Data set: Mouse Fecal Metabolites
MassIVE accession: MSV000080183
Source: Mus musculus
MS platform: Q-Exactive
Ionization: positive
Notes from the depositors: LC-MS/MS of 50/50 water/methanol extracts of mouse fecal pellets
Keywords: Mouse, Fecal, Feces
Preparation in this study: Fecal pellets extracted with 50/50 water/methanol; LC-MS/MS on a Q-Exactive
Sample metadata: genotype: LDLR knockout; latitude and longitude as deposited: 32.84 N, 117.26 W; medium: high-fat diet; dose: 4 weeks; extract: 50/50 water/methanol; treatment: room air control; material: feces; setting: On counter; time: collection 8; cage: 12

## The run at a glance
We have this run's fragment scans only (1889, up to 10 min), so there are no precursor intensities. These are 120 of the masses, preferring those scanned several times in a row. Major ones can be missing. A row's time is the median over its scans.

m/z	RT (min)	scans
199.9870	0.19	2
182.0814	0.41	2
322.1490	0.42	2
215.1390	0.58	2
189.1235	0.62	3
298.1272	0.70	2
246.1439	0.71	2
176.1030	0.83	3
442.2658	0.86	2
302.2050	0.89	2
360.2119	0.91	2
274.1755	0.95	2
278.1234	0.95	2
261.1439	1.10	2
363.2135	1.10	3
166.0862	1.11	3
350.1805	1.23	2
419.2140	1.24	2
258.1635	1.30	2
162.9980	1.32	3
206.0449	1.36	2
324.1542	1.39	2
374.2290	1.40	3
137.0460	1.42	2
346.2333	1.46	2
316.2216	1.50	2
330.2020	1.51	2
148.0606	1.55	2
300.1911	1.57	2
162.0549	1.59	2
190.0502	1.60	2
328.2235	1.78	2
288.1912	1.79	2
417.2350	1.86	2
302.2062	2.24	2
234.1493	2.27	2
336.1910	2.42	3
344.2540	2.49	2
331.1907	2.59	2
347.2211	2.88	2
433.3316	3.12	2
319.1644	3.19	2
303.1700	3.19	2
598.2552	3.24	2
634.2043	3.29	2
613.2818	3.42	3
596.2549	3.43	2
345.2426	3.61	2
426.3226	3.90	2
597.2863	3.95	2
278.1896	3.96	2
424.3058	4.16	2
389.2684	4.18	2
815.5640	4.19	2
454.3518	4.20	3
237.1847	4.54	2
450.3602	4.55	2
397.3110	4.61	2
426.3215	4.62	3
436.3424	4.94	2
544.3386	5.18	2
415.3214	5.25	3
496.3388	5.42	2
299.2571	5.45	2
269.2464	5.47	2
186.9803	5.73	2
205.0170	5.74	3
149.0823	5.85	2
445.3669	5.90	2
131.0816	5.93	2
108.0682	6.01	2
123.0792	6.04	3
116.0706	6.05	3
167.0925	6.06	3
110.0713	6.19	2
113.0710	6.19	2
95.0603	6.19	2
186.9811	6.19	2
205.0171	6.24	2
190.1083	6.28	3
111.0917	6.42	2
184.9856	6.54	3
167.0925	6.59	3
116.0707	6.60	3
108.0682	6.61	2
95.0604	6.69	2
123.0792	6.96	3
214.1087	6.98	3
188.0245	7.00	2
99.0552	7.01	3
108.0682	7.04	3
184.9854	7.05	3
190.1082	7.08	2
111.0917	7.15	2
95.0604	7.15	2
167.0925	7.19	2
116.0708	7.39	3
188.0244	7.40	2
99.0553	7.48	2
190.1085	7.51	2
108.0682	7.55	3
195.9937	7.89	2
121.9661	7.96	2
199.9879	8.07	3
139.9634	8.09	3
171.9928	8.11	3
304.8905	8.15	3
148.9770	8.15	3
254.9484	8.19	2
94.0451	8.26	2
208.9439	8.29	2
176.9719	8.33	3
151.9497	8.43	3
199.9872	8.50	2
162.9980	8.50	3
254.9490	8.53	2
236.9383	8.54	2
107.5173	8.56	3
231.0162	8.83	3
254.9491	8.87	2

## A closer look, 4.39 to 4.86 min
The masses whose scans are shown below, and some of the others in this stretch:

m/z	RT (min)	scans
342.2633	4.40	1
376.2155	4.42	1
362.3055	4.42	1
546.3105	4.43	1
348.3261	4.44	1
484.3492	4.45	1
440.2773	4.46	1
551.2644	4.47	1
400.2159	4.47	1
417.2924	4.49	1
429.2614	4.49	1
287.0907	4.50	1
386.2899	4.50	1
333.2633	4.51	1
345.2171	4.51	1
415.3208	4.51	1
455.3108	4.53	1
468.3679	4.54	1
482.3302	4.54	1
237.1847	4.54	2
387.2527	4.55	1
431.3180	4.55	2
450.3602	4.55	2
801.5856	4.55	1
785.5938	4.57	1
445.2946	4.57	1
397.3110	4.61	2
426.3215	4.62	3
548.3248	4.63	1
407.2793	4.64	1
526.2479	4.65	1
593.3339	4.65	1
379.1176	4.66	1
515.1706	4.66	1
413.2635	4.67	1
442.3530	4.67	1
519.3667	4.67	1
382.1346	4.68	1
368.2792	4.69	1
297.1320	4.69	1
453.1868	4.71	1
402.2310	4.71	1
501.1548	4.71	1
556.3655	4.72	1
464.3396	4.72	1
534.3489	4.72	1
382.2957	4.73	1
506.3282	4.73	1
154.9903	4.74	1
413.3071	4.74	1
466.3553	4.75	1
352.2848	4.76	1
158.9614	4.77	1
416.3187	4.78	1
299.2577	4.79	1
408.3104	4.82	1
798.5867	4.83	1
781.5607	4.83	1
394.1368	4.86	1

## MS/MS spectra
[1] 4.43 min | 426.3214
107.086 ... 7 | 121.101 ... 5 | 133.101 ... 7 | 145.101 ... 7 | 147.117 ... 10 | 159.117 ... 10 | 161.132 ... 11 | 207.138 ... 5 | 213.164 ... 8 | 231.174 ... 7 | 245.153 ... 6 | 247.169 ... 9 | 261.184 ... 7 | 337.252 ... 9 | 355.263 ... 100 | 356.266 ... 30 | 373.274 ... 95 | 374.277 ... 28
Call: Level 2: cholic acid | C24H40O5 | [M+NH4]+ | CC(CCC(=O)O)C1CCC2C3C(O)CC4CC(O)CCC4(C)C3CC(O)C12C. Compound class: Lipids and lipid-like molecules / Steroids and steroid derivatives.
Annotated peaks:
  m/z 373.274 C24H37O3+ (loss of 2 H2O + NH3)
  m/z 355.263 C24H35O2+
  m/z 337.252 C24H33O+
  m/z 213.164 C16H21+
  m/z 161.132 C12H17+
  m/z 159.117 C12H15+
  m/z 147.117 C11H15+
  m/z 145.101 C11H13+
  m/z 133.101 C10H13+
  m/z 121.101 C9H13+
  m/z 107.086 C8H11+

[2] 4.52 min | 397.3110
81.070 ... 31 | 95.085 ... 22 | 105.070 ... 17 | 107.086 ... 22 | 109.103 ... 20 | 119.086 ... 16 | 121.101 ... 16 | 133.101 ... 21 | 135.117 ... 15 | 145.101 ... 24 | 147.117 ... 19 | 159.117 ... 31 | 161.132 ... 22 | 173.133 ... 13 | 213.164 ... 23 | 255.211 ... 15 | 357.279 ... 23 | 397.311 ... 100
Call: Ion formula C27H41O2+; adduct and structure open. Likely class: Steroids and steroid derivatives.
Annotated peaks:
  m/z 397.311 C27H41O2+ (precursor)
  m/z 357.279 C24H37O2+ (loss of C3H4)
  m/z 255.211 C19H27+ (loss of C8H14O2)
  m/z 213.164 C16H21+ (loss of C11H20O2)
  m/z 173.133 C13H17+
  m/z 161.132 C12H17+
  m/z 159.117 C12H15+
  m/z 147.117 C11H15+
  m/z 145.101 C11H13+
  m/z 135.117 C10H15+
  m/z 133.101 C10H13+
  m/z 121.101 C9H13+
  m/z 119.086 C9H11+
  m/z 107.086 C8H11+
  m/z 105.070 C8H9+
  m/z 95.085 C7H11+
  m/z 81.070 C6H9+

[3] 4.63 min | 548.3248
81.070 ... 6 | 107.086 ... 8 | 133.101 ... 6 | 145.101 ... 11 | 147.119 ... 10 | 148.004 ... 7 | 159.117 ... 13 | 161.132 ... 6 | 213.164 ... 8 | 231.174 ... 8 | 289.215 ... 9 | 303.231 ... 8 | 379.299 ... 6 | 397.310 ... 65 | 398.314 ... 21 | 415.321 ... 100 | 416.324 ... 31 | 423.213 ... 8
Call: Ion C27H50NO8S+, likely [M+NH4]+ of C27H46O8S; structure open.

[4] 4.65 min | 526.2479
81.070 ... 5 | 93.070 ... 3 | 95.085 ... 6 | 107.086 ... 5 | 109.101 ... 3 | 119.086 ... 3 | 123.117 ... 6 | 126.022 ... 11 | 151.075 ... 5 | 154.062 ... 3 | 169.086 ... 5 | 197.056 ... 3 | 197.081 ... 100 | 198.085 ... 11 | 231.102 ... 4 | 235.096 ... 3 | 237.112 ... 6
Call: Small ions: 123.117 C9H15+, 95.085 C7H11+.

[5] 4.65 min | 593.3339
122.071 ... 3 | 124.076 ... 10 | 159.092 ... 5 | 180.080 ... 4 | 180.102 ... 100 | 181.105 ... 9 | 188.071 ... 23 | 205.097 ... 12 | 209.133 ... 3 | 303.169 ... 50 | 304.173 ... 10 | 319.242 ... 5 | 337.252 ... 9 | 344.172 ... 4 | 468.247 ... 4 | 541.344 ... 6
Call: [M+H]+ of C33H44N4O6; best candidate, uncertain: Urobilinogen, CCC1=C(C)C(Cc2[nH]c(Cc3[nH]c(CC4NC(=O)C(C)=C4CC)c(C)c3CCC(=O)O)c(CCC(=O)O)c2C)NC1=O. Likely class: Tetrapyrroles and derivatives.
Ranked candidates for C33H44N4O6 [M+H]+:
  61% Urobilinogen, CCC1=C(C)C(Cc2[nH]c(Cc3[nH]c(CC4NC(=O)C(C)=C4CC)c(C)c3CCC(=O)O)c(CCC(=O)O)c2C)NC1=O
  6% CCC1=C(C)C(Cc2[nH]c(Cc3[nH]c(CC4NC(=O)C(CC)=C4C)c(C)c3CCC(=O)O)c(CCC(=O)O)c2C)NC1=O
  33% other
Annotated peaks:
  m/z 337.252 C24H33O+
  m/z 319.242 C24H31+
  m/z 303.169 C17H23N2O3+
  m/z 205.097 C11H13N2O2+
  m/z 188.071 C11H10NO2+
  m/z 180.102 C10H14NO2+
  m/z 159.092 C10H11N2+
  m/z 124.076 C7H10NO+

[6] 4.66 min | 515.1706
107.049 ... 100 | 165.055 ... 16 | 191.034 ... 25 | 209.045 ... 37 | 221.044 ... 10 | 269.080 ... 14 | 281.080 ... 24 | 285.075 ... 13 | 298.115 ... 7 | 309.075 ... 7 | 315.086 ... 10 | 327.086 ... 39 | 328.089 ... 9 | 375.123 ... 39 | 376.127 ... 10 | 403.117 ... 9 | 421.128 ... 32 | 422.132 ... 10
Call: Ion C30H27O8+, likely [M+H]+ of C30H26O8; structure open.
Annotated peaks:
  m/z 421.128 C24H21O7+ (loss of C6H6O)
  m/z 403.117 C24H19O6+ (loss of C6H8O2)
  m/z 375.123 C23H19O5+ (loss of C7H8O3)
  m/z 327.086 C18H15O6+ (loss of C12H12O2)
  m/z 315.086 C17H15O6+
  m/z 309.075 C18H13O5+
  m/z 285.075 C16H13O5+
  m/z 281.080 C17H13O4+
  m/z 269.080 C16H13O4+
  m/z 221.044 C11H9O5+
  m/z 209.045 C10H9O5+
  m/z 191.034 C10H7O4+
  m/z 165.055 C9H9O3+
  m/z 107.049 C7H7O+

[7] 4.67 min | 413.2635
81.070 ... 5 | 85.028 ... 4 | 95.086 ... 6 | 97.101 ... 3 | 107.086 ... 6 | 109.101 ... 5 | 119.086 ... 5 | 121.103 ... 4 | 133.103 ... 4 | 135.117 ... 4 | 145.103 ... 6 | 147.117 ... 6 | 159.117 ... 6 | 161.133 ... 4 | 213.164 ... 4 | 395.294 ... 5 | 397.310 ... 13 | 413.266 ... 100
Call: Ion formula C24H38NaO4+; adduct and structure open. Likely class: Steroids and steroid derivatives.
Annotated peaks:
  m/z 413.266 C24H38NaO4+ (precursor)
  m/z 213.164 C16H21+
  m/z 161.133 C12H17+
  m/z 159.117 C12H15+
  m/z 147.117 C11H15+
  m/z 135.117 C10H15+
  m/z 119.086 C9H11+
  m/z 109.101 C8H13+
  m/z 107.086 C8H11+
  m/z 97.101 C7H13+
  m/z 95.086 C7H11+
  m/z 85.028 C4H5O2+
  m/z 81.070 C6H9+

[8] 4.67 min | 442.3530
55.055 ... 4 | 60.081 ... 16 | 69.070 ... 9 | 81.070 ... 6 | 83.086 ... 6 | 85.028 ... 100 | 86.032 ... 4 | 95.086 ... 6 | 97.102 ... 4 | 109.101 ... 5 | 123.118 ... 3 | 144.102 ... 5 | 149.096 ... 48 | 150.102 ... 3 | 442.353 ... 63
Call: Level 3: CAR 18:1;O | C25H47NO5 | [M+H]+.
Annotated peaks:
  m/z 442.353 C25H48NO5+ (precursor)
  m/z 149.096 C10H13O+
  m/z 144.102 C7H14NO2+
  m/z 109.101 C8H13+
  m/z 95.086 C7H11+
  m/z 85.028 C4H5O2+
  m/z 83.086 C6H11+
  m/z 81.070 C6H9+
  m/z 69.070 C5H9+
  m/z 60.081 C3H10N+

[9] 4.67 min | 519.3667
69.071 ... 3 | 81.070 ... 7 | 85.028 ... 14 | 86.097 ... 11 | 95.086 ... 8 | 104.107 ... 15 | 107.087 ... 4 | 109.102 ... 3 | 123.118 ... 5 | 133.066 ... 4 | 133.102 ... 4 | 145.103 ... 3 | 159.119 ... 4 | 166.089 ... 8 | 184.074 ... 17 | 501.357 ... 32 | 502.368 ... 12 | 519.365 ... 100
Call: Losses from the precursor: H2O to 501.357. Small ions: 104.107 C5H14NO+, 95.086 C7H11+, 86.097 C5H12N+, 85.028 C4H5O2+, 81.070 C6H9+, 69.071 C5H9+.

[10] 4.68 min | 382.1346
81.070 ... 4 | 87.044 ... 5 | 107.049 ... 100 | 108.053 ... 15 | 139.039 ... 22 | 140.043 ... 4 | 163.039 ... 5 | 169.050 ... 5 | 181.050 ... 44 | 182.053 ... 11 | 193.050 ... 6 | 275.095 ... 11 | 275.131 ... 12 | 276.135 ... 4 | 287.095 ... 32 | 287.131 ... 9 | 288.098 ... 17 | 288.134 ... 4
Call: Small ions: 139.039 C7H7O3+, 87.044 C4H7O2+.

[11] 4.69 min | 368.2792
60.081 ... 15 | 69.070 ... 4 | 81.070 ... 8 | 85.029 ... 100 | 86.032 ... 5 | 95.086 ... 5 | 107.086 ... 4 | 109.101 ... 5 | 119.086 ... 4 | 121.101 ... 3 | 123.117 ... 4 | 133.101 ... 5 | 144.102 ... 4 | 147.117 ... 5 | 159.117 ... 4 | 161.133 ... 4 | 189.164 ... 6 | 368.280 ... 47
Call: Ion formula C21H38NO4+; adduct and structure open. Likely class: Fatty Acyls.
Annotated peaks:
  m/z 368.280 C21H38NO4+ (precursor)
  m/z 189.164 C14H21+ (loss of C7H17NO4)
  m/z 159.117 C12H15+
  m/z 147.117 C11H15+
  m/z 133.101 C10H13+
  m/z 119.086 C9H11+
  m/z 109.101 C8H13+
  m/z 107.086 C8H11+
  m/z 95.086 C7H11+
  m/z 85.029 C4H5O2+
  m/z 81.070 C6H9+
  m/z 69.070 C5H9+
  m/z 60.081 C3H10N+

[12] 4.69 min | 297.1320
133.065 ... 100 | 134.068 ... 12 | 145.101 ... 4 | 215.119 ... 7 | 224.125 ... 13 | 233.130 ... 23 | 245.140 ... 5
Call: Tentative composition C15H21O6+. A better scan would help confirm this.
Annotated peaks:
  m/z 133.065 C9H9O+ (loss of C6H12O5)

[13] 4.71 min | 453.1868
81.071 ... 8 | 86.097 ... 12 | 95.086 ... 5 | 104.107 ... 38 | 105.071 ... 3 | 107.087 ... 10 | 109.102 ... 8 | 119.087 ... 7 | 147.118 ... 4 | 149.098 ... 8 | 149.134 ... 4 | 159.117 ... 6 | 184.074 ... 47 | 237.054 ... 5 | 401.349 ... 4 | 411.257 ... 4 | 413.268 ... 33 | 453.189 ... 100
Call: Small ions: 159.117 C12H15+, 104.107 C5H14NO+, 95.086 C7H11+, 81.071 C6H9+.

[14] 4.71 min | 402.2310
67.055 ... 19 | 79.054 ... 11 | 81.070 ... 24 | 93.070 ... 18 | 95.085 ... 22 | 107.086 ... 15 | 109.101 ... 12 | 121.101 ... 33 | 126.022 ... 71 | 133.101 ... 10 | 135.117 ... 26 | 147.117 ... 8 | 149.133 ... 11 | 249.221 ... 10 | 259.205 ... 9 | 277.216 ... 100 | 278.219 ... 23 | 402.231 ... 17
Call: A weak lead: FA 18:3;O amide of taurine, C20H35NO5S, [M+H]+.
Annotated peaks:
  m/z 402.231 C20H36NO5S+ (precursor)
  m/z 277.216 C18H29O2+ (loss of C2H7NO3S)
  m/z 259.205 C18H27O+
  m/z 249.221 C17H29O+ (loss of C3H7NO4S)
  m/z 149.133 C11H17+
  m/z 147.117 C11H15+
  m/z 135.117 C10H15+
  m/z 133.101 C10H13+
  m/z 126.022 C2H8NO3S+
  m/z 121.101 C9H13+
  m/z 109.101 C8H13+
  m/z 107.086 C8H11+
  m/z 95.085 C7H11+
  m/z 93.070 C7H9+
  m/z 81.070 C6H9+
  m/z 79.054 C6H7+
  m/z 67.055 C5H7+

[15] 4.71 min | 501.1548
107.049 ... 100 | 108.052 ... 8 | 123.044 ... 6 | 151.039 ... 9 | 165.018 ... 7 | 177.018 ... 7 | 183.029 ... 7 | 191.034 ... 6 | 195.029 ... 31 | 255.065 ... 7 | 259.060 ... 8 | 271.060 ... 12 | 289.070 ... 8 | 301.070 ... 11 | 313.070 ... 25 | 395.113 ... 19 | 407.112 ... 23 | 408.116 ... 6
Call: Ion C29H25O8+, likely [M+H]+ of C29H24O8; structure open. Likely class: Diarylheptanoids.
Ranked candidates for C29H24O8 [M+H]+:
  13% gericudranin D, O=C1c2c(O)c(Cc3ccc(O)cc3)c(O)c(Cc3ccc(O)cc3)c2OC(c2ccc(O)cc2)C1O
  87% other
Annotated peaks:
  m/z 407.112 C23H19O7+ (loss of C6H6O)
  m/z 395.113 C22H19O7+ (loss of C7H6O)
  m/z 313.070 C17H13O6+ (loss of C12H12O2)
  m/z 301.070 C16H13O6+
  m/z 289.070 C15H13O6+
  m/z 271.060 C15H11O5+
  m/z 259.060 C14H11O5+
  m/z 255.065 C15H11O4+
  m/z 195.029 C9H7O5+
  m/z 191.034 C10H7O4+
  m/z 183.029 C8H7O5+
  m/z 177.018 C9H5O4+
  m/z 165.018 C8H5O4+
  m/z 151.039 C8H7O3+
  m/z 123.044 C7H7O2+
  m/z 107.049 C7H7O+

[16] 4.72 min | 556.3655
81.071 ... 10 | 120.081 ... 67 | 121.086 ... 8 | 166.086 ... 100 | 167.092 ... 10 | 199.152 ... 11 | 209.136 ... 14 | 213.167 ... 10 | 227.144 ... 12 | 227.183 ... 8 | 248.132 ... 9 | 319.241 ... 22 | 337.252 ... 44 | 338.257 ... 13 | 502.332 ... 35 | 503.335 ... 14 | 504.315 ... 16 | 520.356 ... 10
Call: [M+H]+, C33H49NO6, CC(CCC(=O)NC(Cc1ccccc1)C(=O)O)C1CCC2C3C(O)CC4CC(O)CCC4(C)C3CC(O)C12C, Phe-CA [level 2] The isomer Phe-gMCA (CC(CCC(=O)NC(Cc1ccccc1)C(=O)O)C1CCC2C3C(O)C(O)C4CC(O)CCC4(C)C3CCC12C) fits about as well.
Annotated peaks:
  m/z 502.332 C33H44NO3+ (loss of 3 H2O)
  m/z 337.252 C24H33O+
  m/z 319.241 C24H31+
  m/z 227.144 C16H19O+
  m/z 166.086 C9H12NO2+
  m/z 120.081 C8H10N+

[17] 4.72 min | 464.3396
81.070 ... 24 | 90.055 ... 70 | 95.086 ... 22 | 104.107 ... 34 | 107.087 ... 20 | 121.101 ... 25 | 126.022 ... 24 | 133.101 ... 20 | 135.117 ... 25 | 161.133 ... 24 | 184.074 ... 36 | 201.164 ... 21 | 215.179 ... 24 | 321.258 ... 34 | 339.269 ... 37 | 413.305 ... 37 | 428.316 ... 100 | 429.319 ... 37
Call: Alanine conjugated chenodeoxycholic acid, C27H45NO5, [M+H]+, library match (level 2). SMILES CC(NC(=O)CCC(C)C1CCC2C3C(O)CC4CC(O)CCC4(C)C3CCC12C)C(=O)O.
Annotated peaks:
  m/z 428.316 C27H42NO3+ (loss of 2 H2O)
  m/z 339.269 C24H35O+
  m/z 321.258 C24H33+
  m/z 215.179 C16H23+
  m/z 201.164 C15H21+
  m/z 161.133 C12H17+
  m/z 135.117 C10H15+
  m/z 133.101 C10H13+
  m/z 121.101 C9H13+
  m/z 104.107 C5H14NO+
  m/z 95.086 C7H11+
  m/z 90.055 C3H8NO2+
  m/z 81.070 C6H9+

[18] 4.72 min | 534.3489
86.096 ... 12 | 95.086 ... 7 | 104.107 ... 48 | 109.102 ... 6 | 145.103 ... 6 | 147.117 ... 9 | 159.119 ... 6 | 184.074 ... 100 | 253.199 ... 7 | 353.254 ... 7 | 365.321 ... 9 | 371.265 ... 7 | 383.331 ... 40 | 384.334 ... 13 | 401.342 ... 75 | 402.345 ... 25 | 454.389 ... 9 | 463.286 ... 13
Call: Small ions: 147.117 C11H15+, 104.107 C5H14NO+, 95.086 C7H11+, 86.096 C5H12N+.

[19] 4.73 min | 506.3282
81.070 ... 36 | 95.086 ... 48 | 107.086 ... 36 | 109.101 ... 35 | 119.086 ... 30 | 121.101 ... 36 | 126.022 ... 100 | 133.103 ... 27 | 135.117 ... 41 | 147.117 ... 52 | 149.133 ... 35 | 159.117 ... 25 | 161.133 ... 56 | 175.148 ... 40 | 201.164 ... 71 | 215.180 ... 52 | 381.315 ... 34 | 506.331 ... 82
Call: Ion formula C29H48NO4S+; adduct and structure open. Likely class: Steroids and steroid derivatives.
Annotated peaks:
  m/z 506.331 C29H48NO4S+ (precursor)
  m/z 381.315 C27H41O+ (loss of C2H7NO3S)
  m/z 215.180 C16H23+
  m/z 201.164 C15H21+
  m/z 175.148 C13H19+
  m/z 161.133 C12H17+
  m/z 159.117 C12H15+
  m/z 149.133 C11H17+
  m/z 147.117 C11H15+
  m/z 135.117 C10H15+
  m/z 126.022 C2H8NO3S+
  m/z 121.101 C9H13+
  m/z 119.086 C9H11+
  m/z 109.101 C8H13+
  m/z 107.086 C8H11+
  m/z 95.086 C7H11+
  m/z 81.070 C6H9+

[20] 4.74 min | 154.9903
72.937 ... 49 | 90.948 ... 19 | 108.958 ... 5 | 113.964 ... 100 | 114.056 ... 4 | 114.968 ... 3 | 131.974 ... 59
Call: Reads as inorganic or metal-containing ion.

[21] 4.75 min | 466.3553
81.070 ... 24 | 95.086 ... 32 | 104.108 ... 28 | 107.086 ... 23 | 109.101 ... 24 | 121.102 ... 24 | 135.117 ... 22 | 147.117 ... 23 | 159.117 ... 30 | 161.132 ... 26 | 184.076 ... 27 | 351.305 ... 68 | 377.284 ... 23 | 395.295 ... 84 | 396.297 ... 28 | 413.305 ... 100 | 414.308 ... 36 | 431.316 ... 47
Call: Ion formula C27H48NO5+; adduct and structure open. Likely class: Steroids and steroid derivatives.
Annotated peaks:
  m/z 431.316 C27H43O4+ (loss of H2O + NH3)
  m/z 413.305 C27H41O3+ (loss of 2 H2O + NH3)
  m/z 395.295 C27H39O2+
  m/z 377.284 C27H37O+
  m/z 351.305 C26H39+
  m/z 184.076 C12H10NO+
  m/z 161.132 C12H17+
  m/z 159.117 C12H15+
  m/z 147.117 C11H15+
  m/z 135.117 C10H15+
  m/z 121.102 C9H13+
  m/z 109.101 C8H13+
  m/z 107.086 C8H11+
  m/z 95.086 C7H11+
  m/z 81.070 C6H9+

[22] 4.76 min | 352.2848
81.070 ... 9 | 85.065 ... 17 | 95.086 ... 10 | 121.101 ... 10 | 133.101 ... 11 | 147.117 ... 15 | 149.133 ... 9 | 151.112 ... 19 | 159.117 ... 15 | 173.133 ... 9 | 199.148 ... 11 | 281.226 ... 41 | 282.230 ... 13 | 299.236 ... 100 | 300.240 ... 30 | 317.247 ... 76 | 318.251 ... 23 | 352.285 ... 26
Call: Ion C21H38NO3+, likely [M+NH4]+ of C21H34O3; structure open. Likely class: Steroids and steroid derivatives.
Ranked candidates for C21H34O3 [M+NH4]+:
  14% 5alpha-pregnan-3alpha,11beta-diol-20-one, CC(=O)C1CCC2C3CCC4CC(O)CCC4(C)C3C(O)CC12C
  10% CC(=O)C1CCC2C3CC(O)C4CC(O)CCC4(C)C3CCC12C
  4% 3alpha,12alpha-Dihydroxy-5beta-pregnan-20-one, CC(=O)C1CCC2C3CCC4CC(O)CCC4(C)C3CC(O)C12C
  4% CC(=O)C1(O)CCC2C3CCC4CC(O)CCC4(C)C3CCC21C
  68% other
Annotated peaks:
  m/z 352.285 C21H38NO3+ (precursor)
  m/z 317.247 C21H33O2+ (loss of H2O + NH3)
  m/z 299.236 C21H31O+ (loss of 2 H2O + NH3)
  m/z 281.226 C21H29+
  m/z 173.133 C13H17+
  m/z 159.117 C12H15+
  m/z 151.112 C10H15O+
  m/z 149.133 C11H17+
  m/z 147.117 C11H15+
  m/z 133.101 C10H13+
  m/z 121.101 C9H13+
  m/z 95.086 C7H11+
  m/z 85.065 C5H9O+
  m/z 81.070 C6H9+

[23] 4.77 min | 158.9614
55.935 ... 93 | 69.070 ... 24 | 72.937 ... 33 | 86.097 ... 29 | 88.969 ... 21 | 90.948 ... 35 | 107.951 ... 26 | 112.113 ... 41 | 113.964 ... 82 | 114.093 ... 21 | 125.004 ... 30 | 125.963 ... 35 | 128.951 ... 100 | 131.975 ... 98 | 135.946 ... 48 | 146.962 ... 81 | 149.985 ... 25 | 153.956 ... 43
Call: Reads as salt cluster ion.

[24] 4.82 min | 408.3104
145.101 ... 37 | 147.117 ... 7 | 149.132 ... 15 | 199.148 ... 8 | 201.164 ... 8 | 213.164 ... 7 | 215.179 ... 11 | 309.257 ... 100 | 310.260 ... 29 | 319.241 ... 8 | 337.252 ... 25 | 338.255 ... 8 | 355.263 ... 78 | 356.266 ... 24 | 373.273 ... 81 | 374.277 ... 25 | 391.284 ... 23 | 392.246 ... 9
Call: C24H38O4, [M+NH4]+: 12-Ketolithocholic acid or an isomer (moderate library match). CC(CCC(=O)O)C1CCC2C3CCC4CC(O)CCC4(C)C3CC(=O)C12C. Class: Lipids and lipid-like molecules / Steroids and steroid derivatives.
Annotated peaks:
  m/z 391.284 C24H39O4+ (loss of NH3)
  m/z 373.273 C24H37O3+ (loss of H2O + NH3)
  m/z 355.263 C24H35O2+ (loss of 2 H2O + NH3)
  m/z 337.252 C24H33O+
  m/z 309.257 C23H33+
  m/z 215.179 C16H23+ (loss of C8H19NO4)
  m/z 213.164 C16H21+
  m/z 201.164 C15H21+
  m/z 199.148 C15H19+
  m/z 149.132 C11H17+
  m/z 147.117 C11H15+
  m/z 145.101 C11H13+

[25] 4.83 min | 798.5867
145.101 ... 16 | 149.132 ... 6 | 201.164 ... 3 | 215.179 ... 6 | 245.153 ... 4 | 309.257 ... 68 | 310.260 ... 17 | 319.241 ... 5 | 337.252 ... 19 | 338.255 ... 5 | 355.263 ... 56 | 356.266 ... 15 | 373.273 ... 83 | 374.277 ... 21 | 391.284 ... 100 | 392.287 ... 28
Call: Comes out with scan 24, and together they fit one molecule, C24H38O4, as [M+NH4]+ there and [2M+NH4]+ here. So this ion is probably C48H80NO8+.
Annotated peaks:
  m/z 391.284 C24H39O4+
  m/z 373.273 C24H37O3+
  m/z 355.263 C24H35O2+
  m/z 337.252 C24H33O+
  m/z 319.241 C24H31+
  m/z 309.257 C23H33+
  m/z 215.179 C16H23+
  m/z 149.132 C11H17+
  m/z 145.101 C11H13+

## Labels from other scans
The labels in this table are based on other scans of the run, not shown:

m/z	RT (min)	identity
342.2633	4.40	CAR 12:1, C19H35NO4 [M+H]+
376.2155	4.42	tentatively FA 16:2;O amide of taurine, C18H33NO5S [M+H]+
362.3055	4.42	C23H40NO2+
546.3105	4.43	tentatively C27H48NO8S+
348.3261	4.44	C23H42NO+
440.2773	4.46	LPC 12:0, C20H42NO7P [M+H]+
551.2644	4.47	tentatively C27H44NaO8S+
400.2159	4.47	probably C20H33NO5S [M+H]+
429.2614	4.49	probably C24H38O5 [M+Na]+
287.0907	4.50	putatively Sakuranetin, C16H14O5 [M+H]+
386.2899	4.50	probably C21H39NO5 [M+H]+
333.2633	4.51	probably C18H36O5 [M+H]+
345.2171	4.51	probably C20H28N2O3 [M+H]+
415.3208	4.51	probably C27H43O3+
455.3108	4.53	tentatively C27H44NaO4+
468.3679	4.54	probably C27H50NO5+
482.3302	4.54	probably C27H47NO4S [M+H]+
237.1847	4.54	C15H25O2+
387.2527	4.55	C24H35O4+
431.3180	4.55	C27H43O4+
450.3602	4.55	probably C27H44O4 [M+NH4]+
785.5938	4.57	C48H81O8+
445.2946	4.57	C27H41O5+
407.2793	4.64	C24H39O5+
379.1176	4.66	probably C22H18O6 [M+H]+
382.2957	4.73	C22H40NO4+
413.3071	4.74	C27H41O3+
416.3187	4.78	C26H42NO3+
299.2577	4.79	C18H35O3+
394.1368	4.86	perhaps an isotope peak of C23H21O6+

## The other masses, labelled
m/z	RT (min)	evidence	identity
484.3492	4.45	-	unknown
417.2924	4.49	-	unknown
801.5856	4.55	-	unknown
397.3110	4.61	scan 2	C27H41O2+
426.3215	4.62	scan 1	putatively cholic acid, C24H40O5 [M+NH4]+
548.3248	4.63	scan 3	probably C27H46O8S [M+NH4]+
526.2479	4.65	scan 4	unknown
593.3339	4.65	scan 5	tentatively Urobilinogen, C33H44N4O6 [M+H]+
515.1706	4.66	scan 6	probably C30H26O8 [M+H]+
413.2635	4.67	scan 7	C24H38NaO4+
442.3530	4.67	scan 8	CAR 18:1;O, C25H47NO5 [M+H]+
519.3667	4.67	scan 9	unknown
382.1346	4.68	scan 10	unknown
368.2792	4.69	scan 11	C21H38NO4+
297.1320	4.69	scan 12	tentatively C15H21O6+
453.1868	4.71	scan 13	unknown
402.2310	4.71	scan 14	tentatively FA 18:3;O amide of taurine, C20H35NO5S [M+H]+
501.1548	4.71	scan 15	probably C29H24O8 [M+H]+
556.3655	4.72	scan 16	putatively Phe-CA or an isomer, C33H49NO6 [M+H]+
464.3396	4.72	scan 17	putatively Alanine conjugated chenodeoxycholic acid, C27H45NO5 [M+H]+
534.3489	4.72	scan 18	unknown
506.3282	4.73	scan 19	C29H48NO4S+
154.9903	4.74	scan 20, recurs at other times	probably an inorganic or metal-containing ion (perhaps background, or a peak's tail)
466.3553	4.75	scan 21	C27H48NO5+
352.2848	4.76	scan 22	probably C21H34O3 [M+NH4]+
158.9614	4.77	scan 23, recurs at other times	probably a salt cluster ion (perhaps background, or a peak's tail)
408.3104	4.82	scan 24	tentatively 12-Ketolithocholic acid or an isomer, C24H38O4 [M+NH4]+
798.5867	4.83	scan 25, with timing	probably [2M+NH4]+ of the molecule that gives 408.3104 (tentatively 12-Ketolithocholic acid or an isomer)
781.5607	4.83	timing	probably [2M+H]+ of the molecule that gives 408.3104 (tentatively 12-Ketolithocholic acid or an isomer)

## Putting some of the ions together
- At 4.82 min, 3 masses probably come from one molecule, tentatively 12-Ketolithocholic acid or an isomer (C24H38O4): 408.3104 [M+NH4]+, 781.5607 [2M+H]+ and 798.5867 [2M+NH4]+.